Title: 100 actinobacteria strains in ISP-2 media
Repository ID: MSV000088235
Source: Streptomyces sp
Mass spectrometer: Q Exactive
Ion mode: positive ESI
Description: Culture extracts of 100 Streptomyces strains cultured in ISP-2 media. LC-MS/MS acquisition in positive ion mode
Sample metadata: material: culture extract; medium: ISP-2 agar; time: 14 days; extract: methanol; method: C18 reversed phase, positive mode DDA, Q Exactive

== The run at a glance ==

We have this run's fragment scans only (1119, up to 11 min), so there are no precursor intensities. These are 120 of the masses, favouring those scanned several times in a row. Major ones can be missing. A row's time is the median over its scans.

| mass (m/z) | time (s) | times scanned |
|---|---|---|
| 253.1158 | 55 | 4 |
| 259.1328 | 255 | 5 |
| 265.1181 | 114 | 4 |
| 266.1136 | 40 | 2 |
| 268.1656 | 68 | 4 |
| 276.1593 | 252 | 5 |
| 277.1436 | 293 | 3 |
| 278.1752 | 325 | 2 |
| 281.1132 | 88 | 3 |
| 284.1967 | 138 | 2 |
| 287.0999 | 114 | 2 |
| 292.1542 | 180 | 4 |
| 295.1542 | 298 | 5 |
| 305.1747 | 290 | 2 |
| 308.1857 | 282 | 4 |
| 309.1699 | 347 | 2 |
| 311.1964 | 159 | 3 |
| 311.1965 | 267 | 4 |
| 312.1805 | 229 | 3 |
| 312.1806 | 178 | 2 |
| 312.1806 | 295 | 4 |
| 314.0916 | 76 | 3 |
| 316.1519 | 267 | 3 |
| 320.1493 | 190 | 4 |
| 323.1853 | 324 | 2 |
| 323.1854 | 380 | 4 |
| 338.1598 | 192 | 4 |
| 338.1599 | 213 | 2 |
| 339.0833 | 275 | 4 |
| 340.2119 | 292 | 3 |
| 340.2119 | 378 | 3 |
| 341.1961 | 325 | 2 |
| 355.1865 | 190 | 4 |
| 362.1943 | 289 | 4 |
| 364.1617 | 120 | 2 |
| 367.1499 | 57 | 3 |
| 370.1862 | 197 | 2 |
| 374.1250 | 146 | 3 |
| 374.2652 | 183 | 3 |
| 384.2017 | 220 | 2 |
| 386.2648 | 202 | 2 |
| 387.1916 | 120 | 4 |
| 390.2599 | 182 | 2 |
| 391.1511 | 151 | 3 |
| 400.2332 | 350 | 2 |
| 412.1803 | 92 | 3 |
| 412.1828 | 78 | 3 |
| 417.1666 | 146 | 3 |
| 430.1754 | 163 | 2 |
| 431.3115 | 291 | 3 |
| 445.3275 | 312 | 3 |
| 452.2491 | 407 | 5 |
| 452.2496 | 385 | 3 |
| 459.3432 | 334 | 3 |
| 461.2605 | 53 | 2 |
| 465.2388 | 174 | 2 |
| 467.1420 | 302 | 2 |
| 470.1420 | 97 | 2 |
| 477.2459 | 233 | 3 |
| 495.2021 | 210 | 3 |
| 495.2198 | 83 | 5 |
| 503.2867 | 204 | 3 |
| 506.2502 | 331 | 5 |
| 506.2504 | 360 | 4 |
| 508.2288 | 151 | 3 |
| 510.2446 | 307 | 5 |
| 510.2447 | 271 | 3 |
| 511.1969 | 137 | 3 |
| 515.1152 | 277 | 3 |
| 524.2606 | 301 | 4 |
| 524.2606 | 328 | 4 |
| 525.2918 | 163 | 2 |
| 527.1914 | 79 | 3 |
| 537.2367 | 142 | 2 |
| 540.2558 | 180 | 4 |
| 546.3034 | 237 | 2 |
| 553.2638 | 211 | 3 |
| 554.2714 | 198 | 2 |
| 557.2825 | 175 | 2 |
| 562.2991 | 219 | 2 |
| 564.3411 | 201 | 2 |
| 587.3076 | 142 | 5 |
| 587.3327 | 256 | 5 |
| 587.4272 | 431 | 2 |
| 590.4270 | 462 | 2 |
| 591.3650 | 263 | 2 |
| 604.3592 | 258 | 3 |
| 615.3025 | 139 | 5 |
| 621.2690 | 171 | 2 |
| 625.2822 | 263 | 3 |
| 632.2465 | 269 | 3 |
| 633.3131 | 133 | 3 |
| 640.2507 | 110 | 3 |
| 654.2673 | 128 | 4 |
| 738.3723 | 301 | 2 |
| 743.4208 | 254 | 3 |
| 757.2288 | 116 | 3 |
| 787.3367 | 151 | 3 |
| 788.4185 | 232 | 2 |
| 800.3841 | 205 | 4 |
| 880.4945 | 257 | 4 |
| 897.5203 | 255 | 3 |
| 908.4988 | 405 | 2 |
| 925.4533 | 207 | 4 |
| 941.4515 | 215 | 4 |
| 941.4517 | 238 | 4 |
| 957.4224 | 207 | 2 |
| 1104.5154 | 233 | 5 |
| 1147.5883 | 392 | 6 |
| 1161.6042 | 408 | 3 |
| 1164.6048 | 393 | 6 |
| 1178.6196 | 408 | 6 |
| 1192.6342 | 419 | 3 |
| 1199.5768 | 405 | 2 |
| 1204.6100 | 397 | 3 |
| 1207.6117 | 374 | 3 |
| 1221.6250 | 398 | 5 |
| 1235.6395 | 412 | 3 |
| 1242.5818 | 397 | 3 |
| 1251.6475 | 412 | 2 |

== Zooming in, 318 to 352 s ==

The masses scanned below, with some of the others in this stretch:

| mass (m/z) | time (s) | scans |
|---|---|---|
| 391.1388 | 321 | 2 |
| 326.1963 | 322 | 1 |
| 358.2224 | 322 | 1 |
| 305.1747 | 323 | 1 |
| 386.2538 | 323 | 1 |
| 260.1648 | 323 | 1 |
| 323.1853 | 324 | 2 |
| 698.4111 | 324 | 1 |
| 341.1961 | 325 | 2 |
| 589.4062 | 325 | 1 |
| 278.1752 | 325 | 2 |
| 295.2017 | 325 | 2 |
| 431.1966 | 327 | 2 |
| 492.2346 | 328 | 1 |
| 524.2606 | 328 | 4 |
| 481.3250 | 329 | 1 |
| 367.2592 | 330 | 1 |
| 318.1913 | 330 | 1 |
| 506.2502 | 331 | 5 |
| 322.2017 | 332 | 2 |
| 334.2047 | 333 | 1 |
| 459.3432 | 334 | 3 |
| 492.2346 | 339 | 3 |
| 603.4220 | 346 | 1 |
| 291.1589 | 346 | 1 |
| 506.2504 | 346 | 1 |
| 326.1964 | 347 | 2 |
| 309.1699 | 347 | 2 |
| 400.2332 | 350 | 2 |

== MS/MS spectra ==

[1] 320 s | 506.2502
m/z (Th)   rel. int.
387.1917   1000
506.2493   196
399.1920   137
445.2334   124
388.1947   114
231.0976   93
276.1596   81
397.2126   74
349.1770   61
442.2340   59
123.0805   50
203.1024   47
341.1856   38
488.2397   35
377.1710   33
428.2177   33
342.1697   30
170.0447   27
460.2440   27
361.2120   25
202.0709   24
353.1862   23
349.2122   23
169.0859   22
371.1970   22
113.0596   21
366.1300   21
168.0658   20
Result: C25H36N3O8+; most likely C25H35N3O8 as [M+H]+. No structure assigned. Estimated probability 0.86.
Fragment ions:
- 506.2493 precursor
- 445.2334 C24H33N2O6+ loss of CH3NO2
- 442.2340 C24H32N3O5+ loss of CH2O2 + H2O
- 399.1920 C22H27N2O5+
- 397.2126 C23H29N2O4+
- 387.1917 C21H27N2O5+
- 349.1770 C18H25N2O5+
- 276.1596 C16H22NO3+
- 231.0976 C9H15N2O5+
- 203.1024 C8H15N2O4+
- 123.0805 C8H11O+

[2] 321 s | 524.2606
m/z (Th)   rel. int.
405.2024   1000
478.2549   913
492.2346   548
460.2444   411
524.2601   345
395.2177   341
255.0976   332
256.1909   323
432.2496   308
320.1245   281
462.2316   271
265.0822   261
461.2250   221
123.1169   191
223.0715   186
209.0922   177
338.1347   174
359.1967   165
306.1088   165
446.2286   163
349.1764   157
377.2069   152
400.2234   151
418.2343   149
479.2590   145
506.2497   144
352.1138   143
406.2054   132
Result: C25H38N3O9+; most likely C25H37N3O9 as [M+H]+. No structure assigned. Estimated probability 0.82.
Fragment ions:
- 524.2601 precursor
- 506.2497 C25H36N3O8+ loss of H2O
- 492.2346 C24H34N3O8+ loss of CH4O
- 478.2549 C24H36N3O7+ loss of CH2O2
- 460.2444 C24H34N3O6+ loss of CH2O2 + H2O
- 446.2286 C23H32N3O6+ loss of C2H6O3
- 432.2496 C23H34N3O5+ loss of C2H4O4
- 418.2343 C22H32N3O5+
- 405.2024 C21H29N2O6+
- 400.2234 C22H30N3O4+
- 395.2177 C20H31N2O6+
- 377.2069 C20H29N2O5+
- 359.1967 C20H27N2O4+
- 352.1138 C15H18N3O7+
- 349.1764 C18H25N2O5+
- 338.1347 C15H20N3O6+
- 320.1245 C15H18N3O5+
- 306.1088 C14H16N3O5+
- 265.0822 C12H13N2O5+
- 256.1909 C14H26NO3+
- 255.0976 C11H15N2O5+
- 223.0715 C10H11N2O4+
- 209.0922 C10H13N2O3+
- 123.1169 C9H15+

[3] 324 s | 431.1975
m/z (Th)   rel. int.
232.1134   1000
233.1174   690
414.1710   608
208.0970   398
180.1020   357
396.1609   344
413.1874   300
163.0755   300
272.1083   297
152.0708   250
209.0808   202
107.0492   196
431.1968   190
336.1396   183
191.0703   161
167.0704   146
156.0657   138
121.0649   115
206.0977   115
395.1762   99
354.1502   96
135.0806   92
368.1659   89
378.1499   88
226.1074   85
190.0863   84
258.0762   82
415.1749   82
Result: Formula candidates: C26H27N2O4+, score 0.70; C21H32N2NaO4S+, score 0.29. Top candidate: [M+H]+ of C26H26N2O4. Assuming C26H27N2O4+: fragments: 414.1710 C26H24NO4+, 413.1874 C26H25N2O3+, 396.1609 C26H22NO3+, 395.1762 C26H23N2O2+, 378.1499 C26H20NO2+, 368.1659 C25H22NO2+, 354.1502 C24H20NO2+, 336.1396 C24H18NO+, 272.1083 C19H14NO+, 258.0762 C14H12NO4+, 233.1174 C14H17O3+, 232.1134 C17H14N+, 226.1074 C11H16NO4+, 209.0808 C11H13O4+, 208.0970 C11H14NO3+, 191.0703 C11H11O3+, 190.0863 C11H12NO2+, 180.1020 C10H14NO2+, 167.0704 C9H11O3+, 163.0755 C10H11O2+, 156.0657 C7H10NO3+, 152.0708 C8H10NO2+, 135.0806 C9H11O+, 121.0649 C8H9O+, 107.0492 C7H7O+. Losses from the precursor: NH3 to 414.1710, H2O to 413.1874, H2O + NH3 to 396.1609.

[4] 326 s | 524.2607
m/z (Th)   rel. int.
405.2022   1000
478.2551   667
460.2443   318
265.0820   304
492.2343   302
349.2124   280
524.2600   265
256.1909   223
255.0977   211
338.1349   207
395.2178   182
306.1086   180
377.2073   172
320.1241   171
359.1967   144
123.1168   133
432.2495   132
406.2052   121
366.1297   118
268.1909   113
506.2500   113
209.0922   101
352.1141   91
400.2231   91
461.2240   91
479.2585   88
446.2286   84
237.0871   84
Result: C25H38N3O9+; most likely C25H37N3O9 as [M+H]+. No structure assigned. Estimated probability 0.82.
Fragment ions:
- 524.2600 precursor
- 506.2500 C25H36N3O8+ loss of H2O
- 492.2343 C24H34N3O8+ loss of CH4O
- 478.2551 C24H36N3O7+ loss of CH2O2
- 460.2443 C24H34N3O6+ loss of CH2O2 + H2O
- 446.2286 C23H32N3O6+ loss of C2H6O3
- 432.2495 C23H34N3O5+ loss of C2H4O4
- 405.2022 C21H29N2O6+
- 400.2231 C22H30N3O4+
- 395.2178 C20H31N2O6+
- 377.2073 C20H29N2O5+
- 366.1297 C16H20N3O7+
- 359.1967 C20H27N2O4+
- 352.1141 C15H18N3O7+
- 349.2124 C19H29N2O4+
- 338.1349 C15H20N3O6+
- 320.1241 C15H18N3O5+
- 306.1086 C14H16N3O5+
- 268.1909 C15H26NO3+
- 265.0820 C12H13N2O5+
- 256.1909 C14H26NO3+
- 255.0977 C11H15N2O5+
- 237.0871 C11H13N2O4+
- 209.0922 C10H13N2O3+
- 123.1168 C9H15+

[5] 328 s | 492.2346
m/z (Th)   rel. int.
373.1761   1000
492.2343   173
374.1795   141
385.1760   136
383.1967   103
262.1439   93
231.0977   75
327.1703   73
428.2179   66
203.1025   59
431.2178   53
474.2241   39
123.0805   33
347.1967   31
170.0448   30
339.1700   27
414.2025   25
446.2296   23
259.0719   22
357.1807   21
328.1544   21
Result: C24H34N3O8+; most likely C24H33N3O8 as [M+H]+. No structure assigned. Estimated probability 0.88. Likely class: Carboxylic acids and derivatives.
Fragment ions:
- 492.2343 precursor
- 431.2178 C23H31N2O6+ loss of CH3NO2
- 428.2179 C23H30N3O5+ loss of CH2O2 + H2O
- 385.1760 C21H25N2O5+
- 383.1967 C22H27N2O4+
- 373.1761 C20H25N2O5+
- 327.1703 C19H23N2O3+
- 262.1439 C15H20NO3+
- 231.0977 C9H15N2O5+
- 203.1025 C8H15N2O4+

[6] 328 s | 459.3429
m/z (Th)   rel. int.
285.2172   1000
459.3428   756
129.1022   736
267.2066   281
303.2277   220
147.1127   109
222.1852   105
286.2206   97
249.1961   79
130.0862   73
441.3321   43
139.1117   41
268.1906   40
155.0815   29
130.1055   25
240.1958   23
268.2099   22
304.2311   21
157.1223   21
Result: C24H47N2O6+; most likely C24H46N2O6 as [M+H]+. No structure assigned. Estimated probability 1.00. Likely class: Carboxylic acids and derivatives.
Fragment ions:
- 459.3428 precursor
- 441.3321 C24H45N2O5+ loss of H2O
- 303.2277 C15H31N2O4+
- 285.2172 C15H29N2O3+
- 268.1906 C15H26NO3+
- 267.2066 C15H27N2O2+
- 249.1961 C15H25N2O+
- 222.1852 C14H24NO+
- 147.1127 C6H15N2O2+
- 139.1117 C9H15O+
- 130.0862 C6H12NO2+
- 129.1022 C6H13N2O+

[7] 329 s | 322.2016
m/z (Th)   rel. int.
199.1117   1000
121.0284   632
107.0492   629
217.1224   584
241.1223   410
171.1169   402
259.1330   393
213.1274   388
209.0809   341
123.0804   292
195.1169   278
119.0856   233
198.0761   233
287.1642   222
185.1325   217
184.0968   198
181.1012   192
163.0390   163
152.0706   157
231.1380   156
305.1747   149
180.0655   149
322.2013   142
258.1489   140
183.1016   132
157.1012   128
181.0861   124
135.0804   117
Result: C18H28NO4+; most likely C18H27NO4 as [M+H]+. No structure assigned. Estimated probability 0.76.
Fragment ions:
- 322.2013 precursor
- 305.1747 C18H25O4+ loss of NH3
- 287.1642 C18H23O3+ loss of H2O + NH3
- 259.1330 C16H19O3+
- 258.1489 C16H20NO2+
- 241.1223 C16H17O2+
- 231.1380 C15H19O2+ loss of C3H9NO2
- 217.1224 C14H17O2+
- 213.1274 C15H17O+
- 209.0809 C11H13O4+
- 198.0761 C9H12NO4+
- 195.1169 C15H15+
- 185.1325 C14H17+
- 184.0968 C9H14NO3+
- 183.1016 C10H15O3+
- 181.0861 C10H13O3+
- 180.0655 C9H10NO3+
- 171.1169 C13H15+
- 163.0390 C9H7O3+
- 157.1012 C12H13+
- 152.0706 C8H10NO2+
- 135.0804 C9H11O+
- 123.0804 C8H11O+
- 121.0284 C7H5O2+
- 119.0856 C9H11+
- 107.0492 C7H7O+
Ranked candidates for C18H27NO4 [M+H]+:
- C=CC(C)=CC(C)C(=O)C=CCC(CC(N)=O)CC(=O)OCC (in silico) 0.10
- something else 0.90

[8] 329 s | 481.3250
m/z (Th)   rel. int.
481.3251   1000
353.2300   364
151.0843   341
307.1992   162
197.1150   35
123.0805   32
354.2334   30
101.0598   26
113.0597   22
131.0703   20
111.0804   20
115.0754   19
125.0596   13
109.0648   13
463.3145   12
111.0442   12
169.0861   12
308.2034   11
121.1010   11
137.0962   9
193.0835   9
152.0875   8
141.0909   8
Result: Comes out with scan 6, and the two masses fit one molecule, C24H46N2O6, as [M+H]+ there and [M+Na]+ here. That would make the ion C24H46N2NaO6+.
Fragment ions:
- 481.3251 precursor
- 353.2300 C18H34NaO5+
- 307.1992 C15H28N2NaO3+
- 197.1150 C9H18NaO3+
- 151.0843 C6H12N2NaO+
- 131.0703 C6H11O3+
- 123.0805 C8H11O+
- 115.0754 C6H11O2+
- 113.0597 C6H9O2+
- 111.0804 C7H11O+
- 101.0598 C5H9O2+

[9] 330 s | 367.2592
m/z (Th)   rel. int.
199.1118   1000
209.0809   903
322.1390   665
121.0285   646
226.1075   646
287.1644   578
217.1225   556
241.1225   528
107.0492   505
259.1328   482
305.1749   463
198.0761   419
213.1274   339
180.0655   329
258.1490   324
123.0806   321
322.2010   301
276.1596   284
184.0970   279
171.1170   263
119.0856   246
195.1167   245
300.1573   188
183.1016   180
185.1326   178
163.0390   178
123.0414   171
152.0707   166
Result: Losses from the precursor: C2H7N to 322.2010. By mass alone: 171.1170 C13H15+, 152.0707 C8H10NO2+, 123.0806 C8H11O+, 119.0856 C9H11+, 107.0492 C7H7O+.

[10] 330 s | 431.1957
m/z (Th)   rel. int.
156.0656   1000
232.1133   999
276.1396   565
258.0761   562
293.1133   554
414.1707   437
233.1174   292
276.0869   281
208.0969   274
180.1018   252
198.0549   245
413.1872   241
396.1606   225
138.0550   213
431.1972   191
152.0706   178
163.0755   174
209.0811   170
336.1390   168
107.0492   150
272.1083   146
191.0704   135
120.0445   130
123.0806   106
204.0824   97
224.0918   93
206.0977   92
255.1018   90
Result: Formula candidates: C26H27N2O4+, score 0.76; C18H31N4O6S+, score 0.17. Top candidate: [M+H]+ of C26H26N2O4. Assuming C26H27N2O4+: assigned product ions: 414.1707 C26H24NO4+, 413.1872 C26H25N2O3+, 396.1606 C26H22NO3+, 336.1390 C24H18NO+, 276.1396 C19H18NO+, 272.1083 C19H14NO+, 258.0761 C14H12NO4+, 255.1018 C16H15O3+, 232.1133 C17H14N+, 224.0918 C11H14NO4+, 209.0811 C11H13O4+, 208.0969 C11H14NO3+, 198.0549 C12H8NO2+, 191.0704 C11H11O3+, 180.1018 C10H14NO2+, 163.0755 C10H11O2+, 156.0656 C7H10NO3+, 152.0706 C8H10NO2+, 138.0550 C7H8NO2+, 123.0806 C8H11O+, 120.0445 C7H6NO+, 107.0492 C7H7O+. Losses from the precursor: NH3 to 414.1707.

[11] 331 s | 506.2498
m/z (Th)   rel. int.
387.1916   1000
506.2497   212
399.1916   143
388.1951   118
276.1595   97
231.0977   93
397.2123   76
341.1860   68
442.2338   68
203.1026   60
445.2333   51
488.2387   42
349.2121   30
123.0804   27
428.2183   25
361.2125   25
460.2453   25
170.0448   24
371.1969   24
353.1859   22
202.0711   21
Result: C25H36N3O8+; most likely C25H35N3O8 as [M+H]+. No structure assigned. Estimated probability 0.87.
Fragment ions:
- 506.2497 precursor
- 488.2387 C25H34N3O7+ loss of H2O
- 445.2333 C24H33N2O6+ loss of CH3NO2
- 442.2338 C24H32N3O5+ loss of CH2O2 + H2O
- 399.1916 C22H27N2O5+
- 397.2123 C23H29N2O4+
- 387.1916 C21H27N2O5+
- 341.1860 C20H25N2O3+
- 276.1595 C16H22NO3+
- 231.0977 C9H15N2O5+
- 203.1026 C8H15N2O4+

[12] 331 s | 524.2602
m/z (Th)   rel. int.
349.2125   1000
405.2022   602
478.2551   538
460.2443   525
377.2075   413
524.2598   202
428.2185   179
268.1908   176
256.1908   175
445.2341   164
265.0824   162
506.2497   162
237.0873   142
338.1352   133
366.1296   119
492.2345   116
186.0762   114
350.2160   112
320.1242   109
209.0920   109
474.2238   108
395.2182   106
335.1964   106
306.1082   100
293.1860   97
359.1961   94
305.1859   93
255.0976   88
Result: C25H38N3O9+; most likely C25H37N3O9 as [M+H]+. No structure assigned. Estimated probability 0.79.
Fragment ions:
- 524.2598 precursor
- 506.2497 C25H36N3O8+ loss of H2O
- 492.2345 C24H34N3O8+ loss of CH4O
- 478.2551 C24H36N3O7+ loss of CH2O2
- 474.2238 C24H32N3O7+
- 460.2443 C24H34N3O6+ loss of CH2O2 + H2O
- 445.2341 C24H33N2O6+ loss of CH5NO3
- 428.2185 C23H30N3O5+
- 405.2022 C21H29N2O6+
- 395.2182 C20H31N2O6+
- 377.2075 C20H29N2O5+
- 366.1296 C16H20N3O7+
- 359.1961 C20H27N2O4+
- 349.2125 C19H29N2O4+
- 338.1352 C15H20N3O6+
- 335.1964 C18H27N2O4+
- 320.1242 C15H18N3O5+
- 306.1082 C14H16N3O5+
- 305.1859 C17H25N2O3+
- 293.1860 C16H25N2O3+
- 268.1908 C15H26NO3+
- 265.0824 C12H13N2O5+
- 256.1908 C14H26NO3+
- 255.0976 C11H15N2O5+
- 237.0873 C11H13N2O4+
- 209.0920 C10H13N2O3+
- 186.0762 C8H12NO4+

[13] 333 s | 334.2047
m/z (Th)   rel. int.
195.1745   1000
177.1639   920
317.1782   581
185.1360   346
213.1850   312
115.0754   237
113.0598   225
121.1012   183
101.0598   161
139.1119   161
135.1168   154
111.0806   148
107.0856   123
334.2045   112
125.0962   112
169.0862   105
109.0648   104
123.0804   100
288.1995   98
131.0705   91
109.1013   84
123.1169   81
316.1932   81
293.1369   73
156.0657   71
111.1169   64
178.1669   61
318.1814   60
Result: Composition C16H32NO4S+; not identified further. Estimated probability 0.99. Likely class: Carboxylic acids and derivatives.
Fragment ions:
- 334.2045 precursor
- 317.1782 C16H29O4S+ loss of NH3
- 316.1932 C16H30NO3S+ loss of H2O
- 288.1995 C15H30NO2S+ loss of CH2O2
- 213.1850 C13H25O2+
- 195.1745 C13H23O+
- 185.1360 C11H21S+
- 177.1639 C13H21+
- 169.0862 C9H13O3+
- 156.0657 C7H10NO3+
- 139.1119 C9H15O+
- 135.1168 C10H15+
- 131.0705 C6H11O3+
- 125.0962 C8H13O+
- 123.1169 C9H15+
- 123.0804 C8H11O+
- 121.1012 C9H13+
- 115.0754 C6H11O2+
- 113.0598 C6H9O2+
- 111.1169 C8H15+
- 111.0806 C7H11O+
- 109.1013 C8H13+
- 109.0648 C7H9O+
- 107.0856 C8H11+
- 101.0598 C5H9O2+

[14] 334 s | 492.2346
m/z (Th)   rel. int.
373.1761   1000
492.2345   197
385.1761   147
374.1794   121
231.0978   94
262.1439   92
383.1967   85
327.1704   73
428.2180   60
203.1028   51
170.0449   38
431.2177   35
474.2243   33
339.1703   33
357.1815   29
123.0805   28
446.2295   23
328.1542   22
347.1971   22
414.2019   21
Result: C24H34N3O8+; most likely C24H33N3O8 as [M+H]+. No structure assigned. Estimated probability 0.88. Likely class: Carboxylic acids and derivatives.
Fragment ions:
- 492.2345 precursor
- 428.2180 C23H30N3O5+ loss of CH2O2 + H2O
- 385.1761 C21H25N2O5+
- 383.1967 C22H27N2O4+
- 373.1761 C20H25N2O5+
- 327.1704 C19H23N2O3+
- 262.1439 C15H20NO3+
- 231.0978 C9H15N2O5+
- 203.1028 C8H15N2O4+

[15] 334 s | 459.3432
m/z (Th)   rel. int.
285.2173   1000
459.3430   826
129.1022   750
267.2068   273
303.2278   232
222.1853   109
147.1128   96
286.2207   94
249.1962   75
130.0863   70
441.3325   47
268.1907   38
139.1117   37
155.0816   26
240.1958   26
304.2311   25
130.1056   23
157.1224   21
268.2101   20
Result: C24H47N2O6+; most likely C24H46N2O6 as [M+H]+. No structure assigned. Estimated probability 1.00. Likely class: Carboxylic acids and derivatives.
Fragment ions:
- 459.3430 precursor
- 441.3325 C24H45N2O5+ loss of H2O
- 303.2278 C15H31N2O4+
- 285.2173 C15H29N2O3+
- 267.2068 C15H27N2O2+
- 249.1962 C15H25N2O+
- 222.1853 C14H24NO+
- 147.1128 C6H15N2O2+
- 130.0863 C6H12NO2+
- 129.1022 C6H13N2O+

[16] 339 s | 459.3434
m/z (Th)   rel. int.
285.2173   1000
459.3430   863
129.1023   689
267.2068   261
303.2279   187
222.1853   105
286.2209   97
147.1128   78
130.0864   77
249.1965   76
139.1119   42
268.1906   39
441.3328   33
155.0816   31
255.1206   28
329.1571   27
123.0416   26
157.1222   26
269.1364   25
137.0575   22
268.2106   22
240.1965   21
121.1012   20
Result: C24H47N2O6+; most likely C24H46N2O6 as [M+H]+. No structure assigned. Estimated probability 1.00. Likely class: Carboxylic acids and derivatives.
Fragment ions:
- 459.3430 precursor
- 303.2279 C15H31N2O4+
- 285.2173 C15H29N2O3+
- 267.2068 C15H27N2O2+
- 249.1965 C15H25N2O+
- 222.1853 C14H24NO+
- 147.1128 C6H15N2O2+
- 139.1119 C9H15O+
- 130.0864 C6H12NO2+
- 129.1023 C6H13N2O+

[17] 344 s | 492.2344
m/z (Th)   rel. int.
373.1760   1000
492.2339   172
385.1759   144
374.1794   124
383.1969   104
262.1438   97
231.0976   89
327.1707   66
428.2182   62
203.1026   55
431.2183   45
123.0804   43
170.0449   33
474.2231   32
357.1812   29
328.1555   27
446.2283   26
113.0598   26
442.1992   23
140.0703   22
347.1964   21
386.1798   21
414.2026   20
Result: C24H34N3O8+; most likely C24H33N3O8 as [M+H]+. No structure assigned. Estimated probability 0.88. Likely class: Carboxylic acids and derivatives.
Fragment ions:
- 492.2339 precursor
- 431.2183 C23H31N2O6+ loss of CH3NO2
- 428.2182 C23H30N3O5+ loss of CH2O2 + H2O
- 385.1759 C21H25N2O5+
- 383.1969 C22H27N2O4+
- 373.1760 C20H25N2O5+
- 327.1707 C19H23N2O3+
- 262.1438 C15H20NO3+
- 231.0976 C9H15N2O5+
- 203.1026 C8H15N2O4+
- 123.0804 C8H11O+

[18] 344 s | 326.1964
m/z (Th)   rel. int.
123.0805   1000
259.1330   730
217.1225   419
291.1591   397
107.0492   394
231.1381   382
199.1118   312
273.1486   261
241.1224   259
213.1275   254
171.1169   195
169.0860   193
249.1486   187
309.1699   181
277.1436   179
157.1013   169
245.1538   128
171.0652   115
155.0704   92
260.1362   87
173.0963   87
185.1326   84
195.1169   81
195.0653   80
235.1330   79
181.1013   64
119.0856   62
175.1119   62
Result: Composition C17H28NO5+; not identified further. Estimated probability 1.00.
Fragment ions:
- 309.1699 C17H25O5+ loss of NH3
- 291.1591 C17H23O4+ loss of H2O + NH3
- 277.1436 C16H21O4+
- 273.1486 C17H21O3+ loss of 2 H2O + NH3
- 259.1330 C16H19O3+
- 249.1486 C15H21O3+ loss of C2H7NO2
- 245.1538 C16H21O2+
- 241.1224 C16H17O2+
- 235.1330 C14H19O3+ loss of C3H9NO2
- 231.1381 C15H19O2+
- 217.1225 C14H17O2+
- 213.1275 C15H17O+
- 199.1118 C14H15O+
- 195.1169 C15H15+
- 195.0653 C10H11O4+
- 185.1326 C14H17+
- 181.1013 C14H13+
- 175.1119 C12H15O+
- 173.0963 C12H13O+
- 171.1169 C13H15+
- 171.0652 C8H11O4+
- 169.0860 C9H13O3+
- 157.1013 C12H13+
- 155.0704 C8H11O3+
- 123.0805 C8H11O+
- 119.0856 C9H11+
- 107.0492 C7H7O+

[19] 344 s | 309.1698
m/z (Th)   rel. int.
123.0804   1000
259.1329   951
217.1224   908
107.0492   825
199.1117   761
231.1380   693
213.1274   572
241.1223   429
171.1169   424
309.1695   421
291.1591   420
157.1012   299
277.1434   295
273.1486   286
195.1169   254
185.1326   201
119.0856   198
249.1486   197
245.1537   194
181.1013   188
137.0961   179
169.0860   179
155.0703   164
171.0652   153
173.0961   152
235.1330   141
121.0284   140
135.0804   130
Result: Composition C17H25O5+; not identified further. Estimated probability 1.00.
Fragment ions:
- 309.1695 precursor
- 291.1591 C17H23O4+ loss of H2O
- 277.1434 C16H21O4+ loss of CH4O
- 273.1486 C17H21O3+ loss of 2 H2O
- 259.1329 C16H19O3+
- 249.1486 C15H21O3+ loss of C2H4O2
- 245.1537 C16H21O2+ loss of CH2O2 + H2O
- 241.1223 C16H17O2+
- 235.1330 C14H19O3+ loss of C3H6O2
- 231.1380 C15H19O2+ loss of C2H6O3
- 217.1224 C14H17O2+ loss of C3H8O3
- 213.1274 C15H17O+
- 199.1117 C14H15O+
- 195.1169 C15H15+
- 185.1326 C14H17+
- 181.1013 C14H13+
- 173.0961 C12H13O+
- 171.1169 C13H15+
- 171.0652 C8H11O4+
- 169.0860 C9H13O3+
- 157.1012 C12H13+
- 155.0703 C8H11O3+
- 137.0961 C9H13O+
- 135.0804 C9H11O+
- 123.0804 C8H11O+
- 121.0284 C7H5O2+
- 119.0856 C9H11+
- 107.0492 C7H7O+

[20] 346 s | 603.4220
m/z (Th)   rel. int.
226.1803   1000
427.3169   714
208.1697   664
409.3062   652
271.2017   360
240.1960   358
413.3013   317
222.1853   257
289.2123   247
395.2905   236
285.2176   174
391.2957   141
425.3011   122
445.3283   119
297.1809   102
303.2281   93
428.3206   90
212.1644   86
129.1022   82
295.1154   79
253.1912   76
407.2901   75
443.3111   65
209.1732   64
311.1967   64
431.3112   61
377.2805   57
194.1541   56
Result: Best ion formula, uncertain: C32H55N6O5+. Estimated probability 0.52.
Fragment ions:
- 445.3283 C24H41N6O2+
- 443.3111 C24H39N6O2+
- 431.3112 C23H39N6O2+
- 407.2901 C23H39N2O4+
- 391.2957 C23H39N2O3+
- 377.2805 C22H37N2O3+
- 295.1154 C11H15N6O4+
- 285.2176 C15H29N2O3+
- 271.2017 C14H27N2O3+
- 253.1912 C14H25N2O2+
- 240.1960 C14H26NO2+
- 226.1803 C13H24NO2+
- 222.1853 C14H24NO+
- 212.1644 C12H22NO2+
- 208.1697 C13H22NO+
- 194.1541 C12H20NO+
- 129.1022 C6H13N2O+

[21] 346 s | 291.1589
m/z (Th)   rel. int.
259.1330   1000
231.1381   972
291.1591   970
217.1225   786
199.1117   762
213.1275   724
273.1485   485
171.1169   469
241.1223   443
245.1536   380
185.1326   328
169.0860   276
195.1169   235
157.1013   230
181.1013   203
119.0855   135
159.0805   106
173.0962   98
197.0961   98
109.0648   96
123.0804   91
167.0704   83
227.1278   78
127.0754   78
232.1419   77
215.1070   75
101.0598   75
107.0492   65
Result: Composition C17H23O4+; not identified further. Estimated probability 1.00.
Fragment ions:
- 291.1591 precursor
- 273.1485 C17H21O3+ loss of H2O
- 259.1330 C16H19O3+ loss of CH4O
- 245.1536 C16H21O2+ loss of CH2O2
- 241.1223 C16H17O2+
- 231.1381 C15H19O2+ loss of C2H4O2
- 227.1278 C12H19O4+ loss of C5H4
- 217.1225 C14H17O2+ loss of C3H6O2
- 215.1070 C14H15O2+ loss of C3H8O2
- 213.1275 C15H17O+ loss of C2H6O3
- 199.1117 C14H15O+ loss of C3H8O3
- 197.0961 C14H13O+
- 195.1169 C15H15+
- 185.1326 C14H17+
- 181.1013 C14H13+
- 173.0962 C12H13O+
- 171.1169 C13H15+
- 169.0860 C9H13O3+
- 167.0704 C9H11O3+
- 159.0805 C11H11O+
- 157.1013 C12H13+
- 127.0754 C7H11O2+
- 123.0804 C8H11O+
- 119.0855 C9H11+
- 109.0648 C7H9O+
- 107.0492 C7H7O+
- 101.0598 C5H9O2+

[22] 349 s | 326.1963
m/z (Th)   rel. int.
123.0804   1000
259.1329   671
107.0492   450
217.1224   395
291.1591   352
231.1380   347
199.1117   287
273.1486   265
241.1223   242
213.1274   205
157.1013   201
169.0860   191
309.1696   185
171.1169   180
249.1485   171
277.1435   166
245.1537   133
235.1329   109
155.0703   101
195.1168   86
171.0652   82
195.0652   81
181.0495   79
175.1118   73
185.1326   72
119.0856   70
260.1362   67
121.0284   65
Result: Composition C17H28NO5+; not identified further. Estimated probability 1.00.
Fragment ions:
- 309.1696 C17H25O5+ loss of NH3
- 291.1591 C17H23O4+ loss of H2O + NH3
- 277.1435 C16H21O4+
- 273.1486 C17H21O3+ loss of 2 H2O + NH3
- 259.1329 C16H19O3+
- 249.1485 C15H21O3+ loss of C2H7NO2
- 245.1537 C16H21O2+
- 241.1223 C16H17O2+
- 235.1329 C14H19O3+ loss of C3H9NO2
- 231.1380 C15H19O2+
- 217.1224 C14H17O2+
- 213.1274 C15H17O+
- 199.1117 C14H15O+
- 195.1168 C15H15+
- 195.0652 C10H11O4+
- 185.1326 C14H17+
- 181.0495 C9H9O4+
- 175.1118 C12H15O+
- 171.1169 C13H15+
- 171.0652 C8H11O4+
- 169.0860 C9H13O3+
- 157.1013 C12H13+
- 155.0703 C8H11O3+
- 123.0804 C8H11O+
- 121.0284 C7H5O2+
- 119.0856 C9H11+
- 107.0492 C7H7O+

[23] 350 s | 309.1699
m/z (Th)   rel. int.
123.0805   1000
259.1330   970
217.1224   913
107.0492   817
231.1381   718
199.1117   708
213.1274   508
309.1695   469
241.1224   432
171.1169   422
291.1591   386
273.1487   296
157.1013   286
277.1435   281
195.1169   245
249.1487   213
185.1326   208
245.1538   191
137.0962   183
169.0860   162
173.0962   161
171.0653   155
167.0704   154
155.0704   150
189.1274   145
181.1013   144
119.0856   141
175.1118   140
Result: Composition C17H25O5+; not identified further. Estimated probability 1.00.
Fragment ions:
- 309.1695 precursor
- 291.1591 C17H23O4+ loss of H2O
- 277.1435 C16H21O4+ loss of CH4O
- 273.1487 C17H21O3+ loss of 2 H2O
- 259.1330 C16H19O3+
- 249.1487 C15H21O3+ loss of C2H4O2
- 245.1538 C16H21O2+ loss of CH2O2 + H2O
- 241.1224 C16H17O2+
- 231.1381 C15H19O2+ loss of C2H6O3
- 217.1224 C14H17O2+ loss of C3H8O3
- 213.1274 C15H17O+
- 199.1117 C14H15O+
- 195.1169 C15H15+
- 189.1274 C13H17O+
- 185.1326 C14H17+
- 181.1013 C14H13+
- 175.1118 C12H15O+
- 173.0962 C12H13O+
- 171.1169 C13H15+
- 171.0653 C8H11O4+
- 169.0860 C9H13O3+
- 167.0704 C9H11O3+
- 157.1013 C12H13+
- 155.0704 C8H11O3+
- 137.0962 C9H13O+
- 123.0805 C8H11O+
- 119.0856 C9H11+
- 107.0492 C7H7O+

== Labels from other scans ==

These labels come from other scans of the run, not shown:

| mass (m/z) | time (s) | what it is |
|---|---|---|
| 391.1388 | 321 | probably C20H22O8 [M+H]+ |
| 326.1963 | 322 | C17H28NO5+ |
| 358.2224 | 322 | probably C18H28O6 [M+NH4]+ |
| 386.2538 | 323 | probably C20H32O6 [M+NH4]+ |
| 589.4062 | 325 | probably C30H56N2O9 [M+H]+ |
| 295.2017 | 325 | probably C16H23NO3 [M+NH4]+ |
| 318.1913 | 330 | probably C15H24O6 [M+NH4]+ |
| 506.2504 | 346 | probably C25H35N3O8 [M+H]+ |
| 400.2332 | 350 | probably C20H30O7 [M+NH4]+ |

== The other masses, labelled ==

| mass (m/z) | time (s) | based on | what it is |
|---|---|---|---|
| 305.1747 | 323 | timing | probably [M+H-2H2O]+ of the molecule that gives 358.2224 (C18H28O6) |
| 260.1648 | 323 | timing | probably [M+H-H2O]+ of the molecule that gives 295.2017 (C16H23NO3) |
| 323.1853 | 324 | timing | probably [M+H-H2O]+ of the molecule that gives 358.2224 (C18H28O6) |
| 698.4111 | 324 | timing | probably [2M+NH4]+ of the molecule that gives 358.2224 (C18H28O6) |
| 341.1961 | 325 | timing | probably [M+H]+ of the molecule that gives 358.2224 (C18H28O6) |
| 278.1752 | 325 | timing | probably [M+H]+ of the molecule that gives 295.2017 (C16H23NO3) |
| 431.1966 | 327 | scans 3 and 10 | unknown |
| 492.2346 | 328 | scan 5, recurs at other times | probably C24H33N3O8 [M+H]+ (perhaps background, or a peak's tail) |
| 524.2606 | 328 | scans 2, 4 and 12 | probably C25H37N3O9 [M+H]+ |
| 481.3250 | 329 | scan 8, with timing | probably [M+Na]+ of the molecule that gives 459.3432 (C24H46N2O6) |
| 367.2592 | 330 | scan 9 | unknown |
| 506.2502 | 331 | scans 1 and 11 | probably C25H35N3O8 [M+H]+ |
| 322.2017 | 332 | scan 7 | probably C18H27NO4 [M+H]+ |
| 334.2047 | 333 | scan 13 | C16H32NO4S+ |
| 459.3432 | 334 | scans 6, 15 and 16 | probably C24H46N2O6 [M+H]+ |
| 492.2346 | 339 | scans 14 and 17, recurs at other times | probably C24H33N3O8 [M+H]+ (perhaps background, or a peak's tail) |
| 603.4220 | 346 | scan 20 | tentatively C32H55N6O5+ |
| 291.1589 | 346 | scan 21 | C17H23O4+ |
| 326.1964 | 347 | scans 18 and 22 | C17H28NO5+ |
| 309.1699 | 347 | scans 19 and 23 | C17H25O5+ |

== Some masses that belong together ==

- At 322 s, 5 masses probably come from one molecule, C18H28O6: 358.2224 [M+NH4]+, 341.1961 [M+H]+, 323.1853 [M+H-H2O]+, 305.1747 [M+H-2H2O]+ and 698.4111 [2M+NH4]+.
- At 325 s, 3 masses probably come from one molecule, C16H23NO3: 295.2017 [M+NH4]+, 278.1752 [M+H]+ and 260.1648 [M+H-H2O]+.
- At 334 s, 2 masses probably come from one molecule, C24H46N2O6: 459.3432 [M+H]+ and 481.3250 [M+Na]+.